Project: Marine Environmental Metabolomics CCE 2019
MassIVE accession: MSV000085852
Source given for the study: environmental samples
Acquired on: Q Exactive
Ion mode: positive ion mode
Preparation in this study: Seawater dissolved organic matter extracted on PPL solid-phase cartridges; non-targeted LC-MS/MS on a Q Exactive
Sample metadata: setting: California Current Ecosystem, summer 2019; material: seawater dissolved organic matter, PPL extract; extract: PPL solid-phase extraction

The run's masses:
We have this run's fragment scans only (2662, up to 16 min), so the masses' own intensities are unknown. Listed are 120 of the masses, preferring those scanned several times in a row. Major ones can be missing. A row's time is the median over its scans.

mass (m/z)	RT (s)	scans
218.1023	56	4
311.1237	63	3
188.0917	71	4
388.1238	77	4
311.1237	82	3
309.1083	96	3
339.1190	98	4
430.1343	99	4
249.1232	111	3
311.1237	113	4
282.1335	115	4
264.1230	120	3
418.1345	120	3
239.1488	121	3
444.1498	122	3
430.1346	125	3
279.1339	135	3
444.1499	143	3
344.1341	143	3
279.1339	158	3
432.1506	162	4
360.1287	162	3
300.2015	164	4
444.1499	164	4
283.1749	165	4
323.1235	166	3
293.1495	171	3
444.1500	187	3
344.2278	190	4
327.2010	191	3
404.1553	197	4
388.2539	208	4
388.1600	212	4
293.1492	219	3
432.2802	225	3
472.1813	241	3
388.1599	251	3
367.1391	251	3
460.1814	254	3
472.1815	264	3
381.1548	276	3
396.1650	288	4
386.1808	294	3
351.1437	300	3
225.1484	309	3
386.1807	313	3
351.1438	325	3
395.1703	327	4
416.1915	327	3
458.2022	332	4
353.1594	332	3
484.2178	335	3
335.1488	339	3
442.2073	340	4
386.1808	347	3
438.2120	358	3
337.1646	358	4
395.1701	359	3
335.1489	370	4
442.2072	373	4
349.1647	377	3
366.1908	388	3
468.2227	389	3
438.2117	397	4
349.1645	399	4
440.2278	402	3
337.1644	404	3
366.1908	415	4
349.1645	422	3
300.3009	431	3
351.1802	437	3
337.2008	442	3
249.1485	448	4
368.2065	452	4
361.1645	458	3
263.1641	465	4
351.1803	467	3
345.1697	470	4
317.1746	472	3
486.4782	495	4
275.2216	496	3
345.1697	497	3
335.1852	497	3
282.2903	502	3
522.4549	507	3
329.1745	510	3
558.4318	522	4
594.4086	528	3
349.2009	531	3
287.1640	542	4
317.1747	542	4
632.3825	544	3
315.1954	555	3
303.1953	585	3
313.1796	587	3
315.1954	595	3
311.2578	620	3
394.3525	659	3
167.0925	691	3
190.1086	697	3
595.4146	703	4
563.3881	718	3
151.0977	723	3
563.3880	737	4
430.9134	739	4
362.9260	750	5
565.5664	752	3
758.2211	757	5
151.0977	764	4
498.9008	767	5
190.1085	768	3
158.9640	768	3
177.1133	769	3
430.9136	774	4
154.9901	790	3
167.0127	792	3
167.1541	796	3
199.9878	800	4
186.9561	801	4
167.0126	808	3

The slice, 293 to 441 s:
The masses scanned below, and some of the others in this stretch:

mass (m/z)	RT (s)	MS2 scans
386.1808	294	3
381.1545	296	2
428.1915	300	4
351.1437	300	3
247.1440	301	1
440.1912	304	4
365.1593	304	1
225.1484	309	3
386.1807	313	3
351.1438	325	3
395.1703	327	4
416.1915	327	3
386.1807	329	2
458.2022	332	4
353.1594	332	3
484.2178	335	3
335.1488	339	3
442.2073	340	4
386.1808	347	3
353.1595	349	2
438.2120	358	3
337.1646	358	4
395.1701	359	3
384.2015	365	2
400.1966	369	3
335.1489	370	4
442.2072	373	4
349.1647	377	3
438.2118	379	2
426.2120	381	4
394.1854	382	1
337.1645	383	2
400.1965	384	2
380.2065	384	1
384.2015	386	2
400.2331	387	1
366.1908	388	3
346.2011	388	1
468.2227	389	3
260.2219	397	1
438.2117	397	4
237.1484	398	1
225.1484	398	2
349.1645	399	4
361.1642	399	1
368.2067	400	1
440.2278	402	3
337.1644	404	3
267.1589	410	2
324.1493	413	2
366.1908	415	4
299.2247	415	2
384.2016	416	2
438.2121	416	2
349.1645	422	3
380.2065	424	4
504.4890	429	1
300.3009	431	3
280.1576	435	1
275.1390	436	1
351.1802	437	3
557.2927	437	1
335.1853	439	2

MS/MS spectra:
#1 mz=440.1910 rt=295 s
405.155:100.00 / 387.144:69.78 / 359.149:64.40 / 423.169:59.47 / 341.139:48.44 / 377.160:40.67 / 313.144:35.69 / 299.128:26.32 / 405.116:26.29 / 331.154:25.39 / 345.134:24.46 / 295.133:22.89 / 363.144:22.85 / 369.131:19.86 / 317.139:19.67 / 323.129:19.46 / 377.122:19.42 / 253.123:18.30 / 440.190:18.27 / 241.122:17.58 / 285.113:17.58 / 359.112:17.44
Likely formula C21H26O9 ([M+NH4]+, ion C21H30NO9+). Confidence 0.95.
Peaks:
- m/z 440.190 precursor
- m/z 405.155 C21H25O8+ (H2O + NH3 lost)
- m/z 377.160 C20H25O7+ (CH5NO2 lost)
- m/z 363.144 C19H23O7+ (C2H7NO2 lost)
- m/z 359.149 C20H23O6+
- m/z 345.134 C19H21O6+
- m/z 341.139 C20H21O5+
- m/z 331.154 C19H23O5+
- m/z 323.129 C20H19O4+
- m/z 317.139 C18H21O5+
- m/z 313.144 C19H21O4+
- m/z 299.128 C18H19O4+
- m/z 295.133 C19H19O3+
- m/z 241.122 C16H17O2+

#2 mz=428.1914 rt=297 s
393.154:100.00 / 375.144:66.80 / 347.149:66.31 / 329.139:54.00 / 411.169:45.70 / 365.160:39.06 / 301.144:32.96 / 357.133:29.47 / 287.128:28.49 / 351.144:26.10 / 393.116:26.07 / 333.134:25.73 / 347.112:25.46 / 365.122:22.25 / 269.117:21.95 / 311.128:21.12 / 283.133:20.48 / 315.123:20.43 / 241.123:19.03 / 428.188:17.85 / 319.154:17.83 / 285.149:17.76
Likely formula C20H26O9 ([M+NH4]+, ion C20H30NO9+). Confidence 0.99.
Peaks:
- m/z 428.188 precursor
- m/z 393.154 C20H25O8+ (H2O + NH3 lost)
- m/z 375.144 C20H23O7+ (2 H2O + NH3 lost)
- m/z 365.160 C19H25O7+ (CH5NO2 lost)
- m/z 347.149 C19H23O6+
- m/z 333.134 C18H21O6+
- m/z 329.139 C19H21O5+
- m/z 319.154 C18H23O5+
- m/z 315.123 C18H19O5+
- m/z 311.128 C19H19O4+
- m/z 301.144 C18H21O4+
- m/z 287.128 C17H19O4+
- m/z 285.149 C18H21O3+
- m/z 283.133 C18H19O3+
- m/z 269.117 C17H17O3+

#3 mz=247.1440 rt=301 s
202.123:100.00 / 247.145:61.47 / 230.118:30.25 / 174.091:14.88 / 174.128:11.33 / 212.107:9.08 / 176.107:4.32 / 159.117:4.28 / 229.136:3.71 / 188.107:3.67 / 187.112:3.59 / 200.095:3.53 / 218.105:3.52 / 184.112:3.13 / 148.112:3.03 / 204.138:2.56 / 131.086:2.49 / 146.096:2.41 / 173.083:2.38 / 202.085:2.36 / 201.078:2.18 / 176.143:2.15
Composition C14H19N2O2+; not identified further. Confidence 1.00.
Peaks:
- m/z 247.145 precursor
- m/z 230.118 C14H16NO2+ (NH3 lost)
- m/z 212.107 C14H14NO+ (H2O + NH3 lost)
- m/z 202.123 C13H16NO+ (CH3NO lost)
- m/z 176.107 C11H14NO+ (C3H5NO lost)
- m/z 174.128 C12H16N+ (C2H3NO2 lost)
- m/z 174.091 C11H12NO+ (C3H7NO lost)
- m/z 159.117 C12H15+ (C2H4N2O2 lost)

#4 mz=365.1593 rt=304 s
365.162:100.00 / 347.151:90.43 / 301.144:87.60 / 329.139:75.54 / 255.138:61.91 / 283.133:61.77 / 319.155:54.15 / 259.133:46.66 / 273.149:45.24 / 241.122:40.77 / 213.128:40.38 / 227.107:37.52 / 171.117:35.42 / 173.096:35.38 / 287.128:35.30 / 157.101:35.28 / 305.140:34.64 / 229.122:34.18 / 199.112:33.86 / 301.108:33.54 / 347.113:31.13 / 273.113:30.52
Composition C19H25O7+; not identified further. Confidence 1.00.
Peaks:
- m/z 365.162 precursor
- m/z 347.151 C19H23O6+ (H2O lost)
- m/z 329.139 C19H21O5+ (2 H2O lost)
- m/z 319.155 C18H23O5+ (CH2O2 lost)
- m/z 305.140 C17H21O5+ (C2H4O2 lost)
- m/z 301.144 C18H21O4+ (CH2O2 + H2O lost)
- m/z 301.108 C17H17O5+
- m/z 287.128 C17H19O4+ (C2H6O3 lost)
- m/z 283.133 C18H19O3+
- m/z 273.149 C17H21O3+ (C2H4O4 lost)
- m/z 273.113 C16H17O4+ (C3H8O3 lost)
- m/z 259.133 C16H19O3+
- m/z 255.138 C17H19O2+
- m/z 227.107 C15H15O2+
- m/z 213.128 C15H17O+
- m/z 199.112 C14H15O+
- m/z 173.096 C12H13O+
- m/z 171.117 C13H15+
- m/z 157.101 C12H13+

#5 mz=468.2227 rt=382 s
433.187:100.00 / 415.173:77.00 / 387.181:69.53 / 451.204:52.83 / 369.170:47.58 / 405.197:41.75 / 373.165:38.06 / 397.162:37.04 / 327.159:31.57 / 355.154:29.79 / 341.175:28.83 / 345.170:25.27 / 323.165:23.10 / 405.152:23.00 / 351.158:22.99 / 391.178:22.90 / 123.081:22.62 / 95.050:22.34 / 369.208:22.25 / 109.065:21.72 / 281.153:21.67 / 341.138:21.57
Likely formula C23H30O9 ([M+NH4]+, ion C23H34NO9+). Confidence 0.91.
Peaks:
- m/z 433.187 C23H29O8+ (H2O + NH3 lost)
- m/z 391.178 C21H27O7+ (C2H7NO2 lost)
- m/z 387.181 C22H27O6+
- m/z 373.165 C21H25O6+
- m/z 369.170 C22H25O5+
- m/z 355.154 C21H23O5+
- m/z 345.170 C20H25O5+
- m/z 341.175 C21H25O4+
- m/z 323.165 C21H23O3+
- m/z 123.081 C8H11O+
- m/z 109.065 C7H9O+
- m/z 95.050 C6H7O+

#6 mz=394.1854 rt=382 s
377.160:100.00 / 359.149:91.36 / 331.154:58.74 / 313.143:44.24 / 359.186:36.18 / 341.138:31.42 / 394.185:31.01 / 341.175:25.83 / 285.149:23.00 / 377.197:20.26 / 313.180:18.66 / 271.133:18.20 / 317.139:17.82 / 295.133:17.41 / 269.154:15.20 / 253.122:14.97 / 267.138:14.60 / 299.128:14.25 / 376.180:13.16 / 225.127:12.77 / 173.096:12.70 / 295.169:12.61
Likely formula C20H24O7 ([M+NH4]+, ion C20H28NO7+). Confidence 0.98.
Peaks:
- m/z 394.185 precursor
- m/z 377.160 C20H25O7+ (NH3 lost)
- m/z 331.154 C19H23O5+ (CH5NO2 lost)
- m/z 317.139 C18H21O5+ (C2H7NO2 lost)
- m/z 285.149 C18H21O3+
- m/z 271.133 C17H19O3+
- m/z 269.154 C18H21O2+
- m/z 267.138 C18H19O2+
- m/z 225.127 C16H17O+
- m/z 173.096 C12H13O+

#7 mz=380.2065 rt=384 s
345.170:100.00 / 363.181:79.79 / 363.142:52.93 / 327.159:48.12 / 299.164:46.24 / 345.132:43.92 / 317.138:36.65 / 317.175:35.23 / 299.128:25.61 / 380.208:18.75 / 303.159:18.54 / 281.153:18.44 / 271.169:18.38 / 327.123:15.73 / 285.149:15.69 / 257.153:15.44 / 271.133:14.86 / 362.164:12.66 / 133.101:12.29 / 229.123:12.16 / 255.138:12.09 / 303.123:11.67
Likely formula C20H26O6 ([M+NH4]+, ion C20H30NO6+). Confidence 0.96.
Peaks:
- m/z 380.208 precursor
- m/z 363.181 C20H27O6+ (NH3 lost)
- m/z 345.170 C20H25O5+ (H2O + NH3 lost)
- m/z 327.159 C20H23O4+ (2 H2O + NH3 lost)
- m/z 317.175 C19H25O4+ (CH5NO2 lost)
- m/z 303.159 C18H23O4+ (C2H7NO2 lost)
- m/z 303.123 C17H19O5+
- m/z 299.128 C18H19O4+
- m/z 285.149 C18H21O3+
- m/z 271.169 C18H23O2+
- m/z 271.133 C17H19O3+
- m/z 255.138 C17H19O2+
- m/z 229.123 C15H17O2+

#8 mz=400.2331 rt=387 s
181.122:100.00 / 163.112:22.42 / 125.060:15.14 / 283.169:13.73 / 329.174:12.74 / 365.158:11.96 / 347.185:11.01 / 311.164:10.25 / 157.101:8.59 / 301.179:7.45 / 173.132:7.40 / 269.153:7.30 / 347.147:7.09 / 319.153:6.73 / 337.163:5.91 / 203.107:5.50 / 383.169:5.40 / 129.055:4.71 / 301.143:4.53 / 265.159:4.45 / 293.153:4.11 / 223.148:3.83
Composition C20H34NO7+; not identified further. This ion alone may not settle the call. Confidence 0.91.
Peaks:
- m/z 265.159 C19H21O+
- m/z 203.107 C13H15O2+
- m/z 181.122 C11H17O2+
- m/z 173.132 C13H17+
- m/z 163.112 C11H15O+
- m/z 157.101 C12H13+
- m/z 129.055 C6H9O3+
- m/z 125.060 C7H9O2+

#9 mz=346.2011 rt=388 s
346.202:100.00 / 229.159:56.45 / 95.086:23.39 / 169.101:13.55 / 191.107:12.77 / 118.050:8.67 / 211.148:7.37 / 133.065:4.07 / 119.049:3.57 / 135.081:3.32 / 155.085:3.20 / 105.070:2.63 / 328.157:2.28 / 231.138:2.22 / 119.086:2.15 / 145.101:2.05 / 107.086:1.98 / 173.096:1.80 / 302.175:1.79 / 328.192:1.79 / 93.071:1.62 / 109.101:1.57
Composition C20H28NO4+; not identified further. Confidence 0.99.
Peaks:
- m/z 346.202 precursor
- m/z 229.159 C16H21O+
- m/z 211.148 C16H19+
- m/z 191.107 C12H15O2+
- m/z 169.101 C13H13+
- m/z 155.085 C12H11+
- m/z 135.081 C9H11O+
- m/z 133.065 C9H9O+
- m/z 119.049 C8H7O+
- m/z 118.050 C4H8NO3+
- m/z 105.070 C8H9+
- m/z 95.086 C7H11+

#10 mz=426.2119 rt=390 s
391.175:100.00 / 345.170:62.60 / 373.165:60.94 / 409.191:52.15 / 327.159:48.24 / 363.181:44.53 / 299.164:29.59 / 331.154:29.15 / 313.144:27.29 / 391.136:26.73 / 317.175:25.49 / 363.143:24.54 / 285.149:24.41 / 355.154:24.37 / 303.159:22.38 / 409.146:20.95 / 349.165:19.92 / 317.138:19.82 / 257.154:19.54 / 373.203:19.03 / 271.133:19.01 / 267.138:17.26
Likely formula C21H28O8 ([M+NH4]+, ion C21H32NO8+). Confidence 0.95.
Peaks:
- m/z 391.175 C21H27O7+ (H2O + NH3 lost)
- m/z 363.181 C20H27O6+ (CH5NO2 lost)
- m/z 355.154 C21H23O5+
- m/z 349.165 C19H25O6+ (C2H7NO2 lost)
- m/z 345.170 C20H25O5+
- m/z 331.154 C19H23O5+
- m/z 327.159 C20H23O4+
- m/z 317.175 C19H25O4+
- m/z 317.138 C18H21O5+
- m/z 313.144 C19H21O4+
- m/z 303.159 C18H23O4+
- m/z 299.164 C19H23O3+
- m/z 285.149 C18H21O3+
- m/z 267.138 C18H19O2+
- m/z 257.154 C17H21O2+

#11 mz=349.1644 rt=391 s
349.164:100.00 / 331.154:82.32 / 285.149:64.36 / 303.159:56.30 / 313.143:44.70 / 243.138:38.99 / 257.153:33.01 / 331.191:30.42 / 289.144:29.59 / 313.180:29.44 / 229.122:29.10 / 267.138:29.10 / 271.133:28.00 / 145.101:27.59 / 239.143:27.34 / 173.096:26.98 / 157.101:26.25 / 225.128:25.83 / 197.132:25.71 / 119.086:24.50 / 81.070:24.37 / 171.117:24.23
Composition C19H25O6+; not identified further. Confidence 1.00.
Peaks:
- m/z 349.164 precursor
- m/z 331.154 C19H23O5+ (H2O lost)
- m/z 303.159 C18H23O4+ (CH2O2 lost)
- m/z 289.144 C17H21O4+ (C2H4O2 lost)
- m/z 285.149 C18H21O3+ (CH2O2 + H2O lost)
- m/z 271.133 C17H19O3+ (C2H6O3 lost)
- m/z 267.138 C18H19O2+
- m/z 243.138 C16H19O2+
- m/z 239.143 C17H19O+
- m/z 229.122 C15H17O2+
- m/z 225.128 C16H17O+
- m/z 197.132 C15H17+
- m/z 173.096 C12H13O+
- m/z 171.117 C13H15+
- m/z 157.101 C12H13+
- m/z 119.086 C9H11+
- m/z 81.070 C6H9+

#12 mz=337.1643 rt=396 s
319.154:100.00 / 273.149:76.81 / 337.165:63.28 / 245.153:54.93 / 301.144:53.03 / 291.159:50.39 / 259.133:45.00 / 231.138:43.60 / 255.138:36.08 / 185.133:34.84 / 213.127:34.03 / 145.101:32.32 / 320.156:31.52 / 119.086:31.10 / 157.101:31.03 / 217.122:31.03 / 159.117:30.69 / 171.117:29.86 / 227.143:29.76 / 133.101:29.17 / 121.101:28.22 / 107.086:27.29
Likely formula C18H24O6 ([M+H]+, ion C18H25O6+). Confidence 0.96.
Peaks:
- m/z 337.165 precursor
- m/z 319.154 C18H23O5+ (H2O lost)
- m/z 301.144 C18H21O4+ (2 H2O lost)
- m/z 291.159 C17H23O4+ (CH2O2 lost)
- m/z 273.149 C17H21O3+ (CH2O2 + H2O lost)
- m/z 259.133 C16H19O3+ (C2H6O3 lost)
- m/z 255.138 C17H19O2+
- m/z 245.153 C16H21O2+ (C2H4O4 lost)
- m/z 217.122 C14H17O2+
- m/z 213.127 C15H17O+
- m/z 185.133 C14H17+
- m/z 171.117 C13H15+
- m/z 159.117 C12H15+
- m/z 157.101 C12H13+
- m/z 119.086 C9H11+
- m/z 107.086 C8H11+

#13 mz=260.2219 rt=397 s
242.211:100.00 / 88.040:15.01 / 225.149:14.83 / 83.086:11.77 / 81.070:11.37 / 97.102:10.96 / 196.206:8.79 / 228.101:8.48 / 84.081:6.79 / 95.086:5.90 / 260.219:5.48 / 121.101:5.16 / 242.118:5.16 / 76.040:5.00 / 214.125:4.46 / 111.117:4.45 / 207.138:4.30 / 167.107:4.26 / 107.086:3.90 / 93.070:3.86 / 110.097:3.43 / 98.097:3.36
Likely formula C14H29NO3 ([M+H]+, ion C14H30NO3+). Confidence 0.95.
Peaks:
- m/z 242.211 C14H28NO2+ (H2O lost)
- m/z 196.206 C13H26N+ (CH2O2 + H2O lost)
- m/z 111.117 C8H15+
- m/z 97.102 C7H13+
- m/z 95.086 C7H11+
- m/z 88.040 C3H6NO2+
- m/z 84.081 C5H10N+
- m/z 83.086 C6H11+
- m/z 81.070 C6H9+
- m/z 76.040 C2H6NO2+
Candidates for C14H29NO3 [M+H]+, with the chance of each:
- 0.20 2-(2-hydroxydodecylamino)acetic acid, CCCCCCCCCCC(O)CNCC(=O)O
- 0.80 other

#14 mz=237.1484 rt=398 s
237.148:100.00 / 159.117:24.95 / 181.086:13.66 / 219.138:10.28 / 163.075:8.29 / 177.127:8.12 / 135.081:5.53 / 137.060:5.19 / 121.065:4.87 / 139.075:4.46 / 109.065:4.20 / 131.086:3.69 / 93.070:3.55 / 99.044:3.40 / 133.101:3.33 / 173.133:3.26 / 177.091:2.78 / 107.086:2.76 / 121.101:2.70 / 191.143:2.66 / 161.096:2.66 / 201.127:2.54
Likely formula C14H20O3 ([M+H]+, ion C14H21O3+). Confidence 0.90.
Peaks:
- m/z 237.148 precursor
- m/z 219.138 C14H19O2+ (H2O lost)
- m/z 201.127 C14H17O+ (2 H2O lost)
- m/z 191.143 C13H19O+ (CH2O2 lost)
- m/z 181.086 C10H13O3+ (C4H8 lost)
- m/z 177.127 C12H17O+ (C2H4O2 lost)
- m/z 177.091 C11H13O2+ (C3H8O lost)
- m/z 173.133 C13H17+ (CH2O2 + H2O lost)
- m/z 163.075 C10H11O2+ (C4H10O lost)
- m/z 161.096 C11H13O+ (C3H8O2 lost)
- m/z 159.117 C12H15+ (C2H6O3 lost)
- m/z 139.075 C8H11O2+ (C6H10O lost)
- m/z 137.060 C8H9O2+
- m/z 135.081 C9H11O+
- m/z 131.086 C10H11+
- m/z 121.065 C8H9O+
- m/z 109.065 C7H9O+
- m/z 107.086 C8H11+
- m/z 99.044 C5H7O2+
- m/z 93.070 C7H9+

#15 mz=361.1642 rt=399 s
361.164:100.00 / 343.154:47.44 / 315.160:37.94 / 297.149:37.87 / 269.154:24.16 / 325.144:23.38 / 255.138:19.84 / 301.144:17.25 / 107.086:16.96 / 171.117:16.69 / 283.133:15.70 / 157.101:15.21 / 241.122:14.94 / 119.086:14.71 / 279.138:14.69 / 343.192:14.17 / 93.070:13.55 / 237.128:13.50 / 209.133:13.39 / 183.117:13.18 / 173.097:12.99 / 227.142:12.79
Composition C20H25O6+; not identified further. Confidence 1.00.
Peaks:
- m/z 361.164 precursor
- m/z 343.154 C20H23O5+ (H2O lost)
- m/z 325.144 C20H21O4+ (2 H2O lost)
- m/z 315.160 C19H23O4+ (CH2O2 lost)
- m/z 301.144 C18H21O4+ (C2H4O2 lost)
- m/z 297.149 C19H21O3+ (CH2O2 + H2O lost)
- m/z 283.133 C18H19O3+ (C2H6O3 lost)
- m/z 279.138 C19H19O2+
- m/z 269.154 C18H21O2+ (C2H4O4 lost)
- m/z 255.138 C17H19O2+
- m/z 241.122 C16H17O2+
- m/z 237.128 C17H17O+
- m/z 209.133 C16H17+
- m/z 183.117 C14H15+
- m/z 173.097 C12H13O+
- m/z 171.117 C13H15+
- m/z 157.101 C12H13+
- m/z 119.086 C9H11+
- m/z 107.086 C8H11+
- m/z 93.070 C7H9+

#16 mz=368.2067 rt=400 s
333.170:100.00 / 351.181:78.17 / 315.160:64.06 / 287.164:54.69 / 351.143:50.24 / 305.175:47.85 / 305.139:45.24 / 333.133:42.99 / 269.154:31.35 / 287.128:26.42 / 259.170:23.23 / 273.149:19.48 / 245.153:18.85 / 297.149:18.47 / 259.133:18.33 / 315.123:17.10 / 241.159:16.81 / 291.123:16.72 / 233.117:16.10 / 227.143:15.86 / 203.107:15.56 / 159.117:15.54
Likely formula C19H26O6 ([M+NH4]+, ion C19H30NO6+). Confidence 0.99.
Peaks:
- m/z 351.181 C19H27O6+ (NH3 lost)
- m/z 333.170 C19H25O5+ (H2O + NH3 lost)
- m/z 315.160 C19H23O4+ (2 H2O + NH3 lost)
- m/z 305.175 C18H25O4+ (CH5NO2 lost)
- m/z 305.139 C17H21O5+
- m/z 297.149 C19H21O3+
- m/z 291.123 C16H19O5+
- m/z 287.164 C18H23O3+
- m/z 287.128 C17H19O4+
- m/z 273.149 C17H21O3+
- m/z 269.154 C18H21O2+
- m/z 259.170 C17H23O2+
- m/z 259.133 C16H19O3+
- m/z 241.159 C17H21O+
- m/z 233.117 C14H17O3+
- m/z 227.143 C16H19O+
- m/z 203.107 C13H15O2+
- m/z 159.117 C12H15+

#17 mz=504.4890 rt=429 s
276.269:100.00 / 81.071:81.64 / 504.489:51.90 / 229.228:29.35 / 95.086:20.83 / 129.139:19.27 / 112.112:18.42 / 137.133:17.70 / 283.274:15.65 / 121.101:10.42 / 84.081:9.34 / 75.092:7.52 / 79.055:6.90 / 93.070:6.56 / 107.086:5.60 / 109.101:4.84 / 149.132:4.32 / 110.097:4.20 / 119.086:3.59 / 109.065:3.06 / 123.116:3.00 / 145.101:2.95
Ion formula probably C32H62N3O+. This ion alone may not settle the call. Confidence 0.69.
Peaks:
- m/z 504.489 precursor
- m/z 276.269 C19H34N+
- m/z 229.228 C13H29N2O+
- m/z 149.132 C11H17+
- m/z 137.133 C10H17+
- m/z 129.139 C7H17N2+
- m/z 112.112 C7H14N+
- m/z 110.097 C7H12N+
- m/z 109.101 C8H13+
- m/z 107.086 C8H11+
- m/z 95.086 C7H11+
- m/z 93.070 C7H9+
- m/z 84.081 C5H10N+
- m/z 81.071 C6H9+
- m/z 79.055 C6H7+
- m/z 75.092 C3H11N2+

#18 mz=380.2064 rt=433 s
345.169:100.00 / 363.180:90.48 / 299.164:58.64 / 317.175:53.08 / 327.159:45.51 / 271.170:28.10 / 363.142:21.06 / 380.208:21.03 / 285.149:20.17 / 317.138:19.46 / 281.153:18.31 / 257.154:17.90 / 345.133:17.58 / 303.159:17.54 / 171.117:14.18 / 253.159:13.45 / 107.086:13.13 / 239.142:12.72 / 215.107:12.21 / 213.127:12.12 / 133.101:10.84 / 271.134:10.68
Likely formula C20H26O6 ([M+NH4]+, ion C20H30NO6+). Confidence 0.98.
Peaks:
- m/z 380.208 precursor
- m/z 363.180 C20H27O6+ (NH3 lost)
- m/z 327.159 C20H23O4+ (2 H2O + NH3 lost)
- m/z 317.175 C19H25O4+ (CH5NO2 lost)
- m/z 303.159 C18H23O4+ (C2H7NO2 lost)
- m/z 285.149 C18H21O3+
- m/z 271.170 C18H23O2+
- m/z 271.134 C17H19O3+
- m/z 257.154 C17H21O2+
- m/z 253.159 C18H21O+
- m/z 215.107 C14H15O2+
- m/z 213.127 C15H17O+
- m/z 171.117 C13H15+
- m/z 107.086 C8H11+

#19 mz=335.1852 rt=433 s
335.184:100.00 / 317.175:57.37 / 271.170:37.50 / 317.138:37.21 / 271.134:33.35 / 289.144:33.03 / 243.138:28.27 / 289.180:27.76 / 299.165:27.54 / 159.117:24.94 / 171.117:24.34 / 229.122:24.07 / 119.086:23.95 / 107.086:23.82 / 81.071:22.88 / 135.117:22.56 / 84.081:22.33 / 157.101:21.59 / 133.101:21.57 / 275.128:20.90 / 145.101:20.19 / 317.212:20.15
Losses from the precursor: H2O to 317.175, CH2O2 to 289.180, C2H6O to 289.144, CH2O2 + H2O to 271.170. Low-mass fragments fit 159.117 C12H15+, 157.101 C12H13+, 135.117 C10H15+, 119.086 C9H11+, 107.086 C8H11+, 84.081 C5H10N+, 81.071 C6H9+. Commonly read as 84.081 (lysine or pipecolate immonium), though other structures fit.

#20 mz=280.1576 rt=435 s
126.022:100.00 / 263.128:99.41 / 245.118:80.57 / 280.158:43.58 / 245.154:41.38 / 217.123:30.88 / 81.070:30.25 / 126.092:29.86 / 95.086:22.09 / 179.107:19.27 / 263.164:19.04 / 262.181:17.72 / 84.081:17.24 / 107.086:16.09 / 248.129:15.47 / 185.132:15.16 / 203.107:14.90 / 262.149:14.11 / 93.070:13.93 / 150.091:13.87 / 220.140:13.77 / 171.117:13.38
Ion formula probably C12H26NO4S+.

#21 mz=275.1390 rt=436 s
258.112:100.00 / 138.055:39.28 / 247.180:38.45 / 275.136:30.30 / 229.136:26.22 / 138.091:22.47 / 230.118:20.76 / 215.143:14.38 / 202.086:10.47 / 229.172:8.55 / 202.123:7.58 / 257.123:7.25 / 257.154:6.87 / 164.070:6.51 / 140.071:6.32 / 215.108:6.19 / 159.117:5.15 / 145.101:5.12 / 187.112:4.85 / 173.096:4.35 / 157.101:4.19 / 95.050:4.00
Likely formula C15H18N2O3 ([M+H]+, ion C15H19N2O3+). Confidence 0.82.
Peaks:
- m/z 258.112 C15H16NO3+ (NH3 lost)
- m/z 230.118 C14H16NO2+ (CH3NO lost)
- m/z 215.108 C14H15O2+ (CH4N2O lost)
- m/z 202.123 C13H16NO+ (C2H3NO2 lost)
- m/z 202.086 C12H12NO2+ (C3H7NO lost)
- m/z 187.112 C13H15O+ (C2H4N2O2 lost)
- m/z 173.096 C12H13O+
- m/z 164.070 C9H10NO2+
- m/z 159.117 C12H15+
- m/z 157.101 C12H13+
- m/z 140.071 C7H10NO2+
- m/z 138.091 C8H12NO+
- m/z 138.055 C7H8NO2+
- m/z 95.050 C6H7O+

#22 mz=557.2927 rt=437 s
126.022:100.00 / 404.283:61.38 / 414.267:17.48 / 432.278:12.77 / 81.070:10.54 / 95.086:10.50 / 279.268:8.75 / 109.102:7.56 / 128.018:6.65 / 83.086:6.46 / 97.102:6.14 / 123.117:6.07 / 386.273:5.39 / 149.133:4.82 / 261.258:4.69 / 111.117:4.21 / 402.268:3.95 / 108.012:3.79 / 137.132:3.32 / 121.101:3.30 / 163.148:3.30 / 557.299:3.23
Likely formula C24H48N2O8S2 ([M+H]+, ion C24H49N2O8S2+). Confidence 0.78.
Peaks:
- m/z 557.299 precursor
- m/z 432.278 C22H42NO5S+
- m/z 404.283 C21H42NO4S+
- m/z 386.273 C21H40NO3S+
- m/z 279.268 C19H35O+
- m/z 261.258 C19H33+
- m/z 149.133 C11H17+
- m/z 126.022 C2H8NO3S+
- m/z 123.117 C9H15+
- m/z 111.117 C8H15+
- m/z 109.102 C8H13+
- m/z 97.102 C7H13+
- m/z 95.086 C7H11+
- m/z 83.086 C6H11+
- m/z 81.070 C6H9+
Candidates for C24H48N2O8S2 [M+H]+, with the chance of each:
- 0.10 O=C(CCCCCCCCCCCCCCCCCCC(=O)NCCS(=O)(=O)O)NCCS(=O)(=O)O (in silico)
- 0.90 other

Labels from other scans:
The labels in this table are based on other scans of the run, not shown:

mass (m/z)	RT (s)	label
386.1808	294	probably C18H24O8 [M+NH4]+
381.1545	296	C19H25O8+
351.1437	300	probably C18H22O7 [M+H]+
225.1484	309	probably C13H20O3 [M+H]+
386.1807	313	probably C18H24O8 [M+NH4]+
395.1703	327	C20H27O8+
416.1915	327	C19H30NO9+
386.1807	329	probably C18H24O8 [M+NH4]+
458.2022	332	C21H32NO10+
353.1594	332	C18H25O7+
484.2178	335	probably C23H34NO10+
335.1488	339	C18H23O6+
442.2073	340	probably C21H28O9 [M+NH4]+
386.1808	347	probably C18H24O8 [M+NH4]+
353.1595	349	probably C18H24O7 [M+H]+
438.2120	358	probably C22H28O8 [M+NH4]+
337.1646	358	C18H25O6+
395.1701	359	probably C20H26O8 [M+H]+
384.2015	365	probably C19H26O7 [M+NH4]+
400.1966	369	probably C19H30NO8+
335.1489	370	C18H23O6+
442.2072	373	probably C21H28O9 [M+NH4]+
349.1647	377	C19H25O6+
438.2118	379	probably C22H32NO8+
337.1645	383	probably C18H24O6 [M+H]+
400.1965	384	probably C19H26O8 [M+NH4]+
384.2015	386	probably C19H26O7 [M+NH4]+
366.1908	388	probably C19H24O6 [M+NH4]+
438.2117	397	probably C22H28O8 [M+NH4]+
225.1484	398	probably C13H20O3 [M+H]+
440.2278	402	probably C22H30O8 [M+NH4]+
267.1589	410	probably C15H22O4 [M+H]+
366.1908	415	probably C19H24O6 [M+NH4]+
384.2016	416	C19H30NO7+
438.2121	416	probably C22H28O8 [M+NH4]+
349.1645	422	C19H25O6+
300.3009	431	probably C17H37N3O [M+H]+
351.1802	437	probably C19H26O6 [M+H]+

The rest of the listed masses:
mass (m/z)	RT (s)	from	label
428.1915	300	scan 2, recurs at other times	probably C20H26O9 [M+NH4]+ (perhaps background, or a peak's tail)
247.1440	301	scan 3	C14H19N2O2+
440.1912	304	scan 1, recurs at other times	probably C21H26O9 [M+NH4]+ (perhaps background, or a peak's tail)
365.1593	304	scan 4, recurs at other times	C19H25O7+ (perhaps background, or a peak's tail)
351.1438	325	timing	probably [M+H-H2O]+ of the molecule that gives 386.1807 (C18H24O8)
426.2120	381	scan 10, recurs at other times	probably C21H28O8 [M+NH4]+ (perhaps background, or a peak's tail)
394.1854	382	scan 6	probably C20H24O7 [M+NH4]+
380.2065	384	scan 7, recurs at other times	probably C20H26O6 [M+NH4]+ (perhaps background, or a peak's tail)
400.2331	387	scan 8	probably C20H34NO7+
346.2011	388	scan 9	C20H28NO4+
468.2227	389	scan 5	probably C23H30O9 [M+NH4]+
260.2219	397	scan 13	probably C14H29NO3 [M+H]+
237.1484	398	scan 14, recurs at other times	probably C14H20O3 [M+H]+ (perhaps background, or a peak's tail)
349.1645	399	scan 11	C19H25O6+
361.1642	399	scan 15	C20H25O6+
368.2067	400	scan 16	probably C19H26O6 [M+NH4]+
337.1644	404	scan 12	probably C18H24O6 [M+H]+
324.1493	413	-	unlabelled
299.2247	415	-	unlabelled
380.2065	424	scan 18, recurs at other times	probably C20H26O6 [M+NH4]+ (perhaps background, or a peak's tail)
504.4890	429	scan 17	tentatively C32H62N3O+
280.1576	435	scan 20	tentatively C12H26NO4S+
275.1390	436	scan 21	probably C15H18N2O3 [M+H]+
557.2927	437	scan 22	probably C24H48N2O8S2 [M+H]+
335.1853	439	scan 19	unlabelled

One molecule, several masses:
- At 329 s, 2 masses probably come from one molecule, C18H24O8: 386.1807 [M+NH4]+ and 351.1438 [M+H-H2O]+.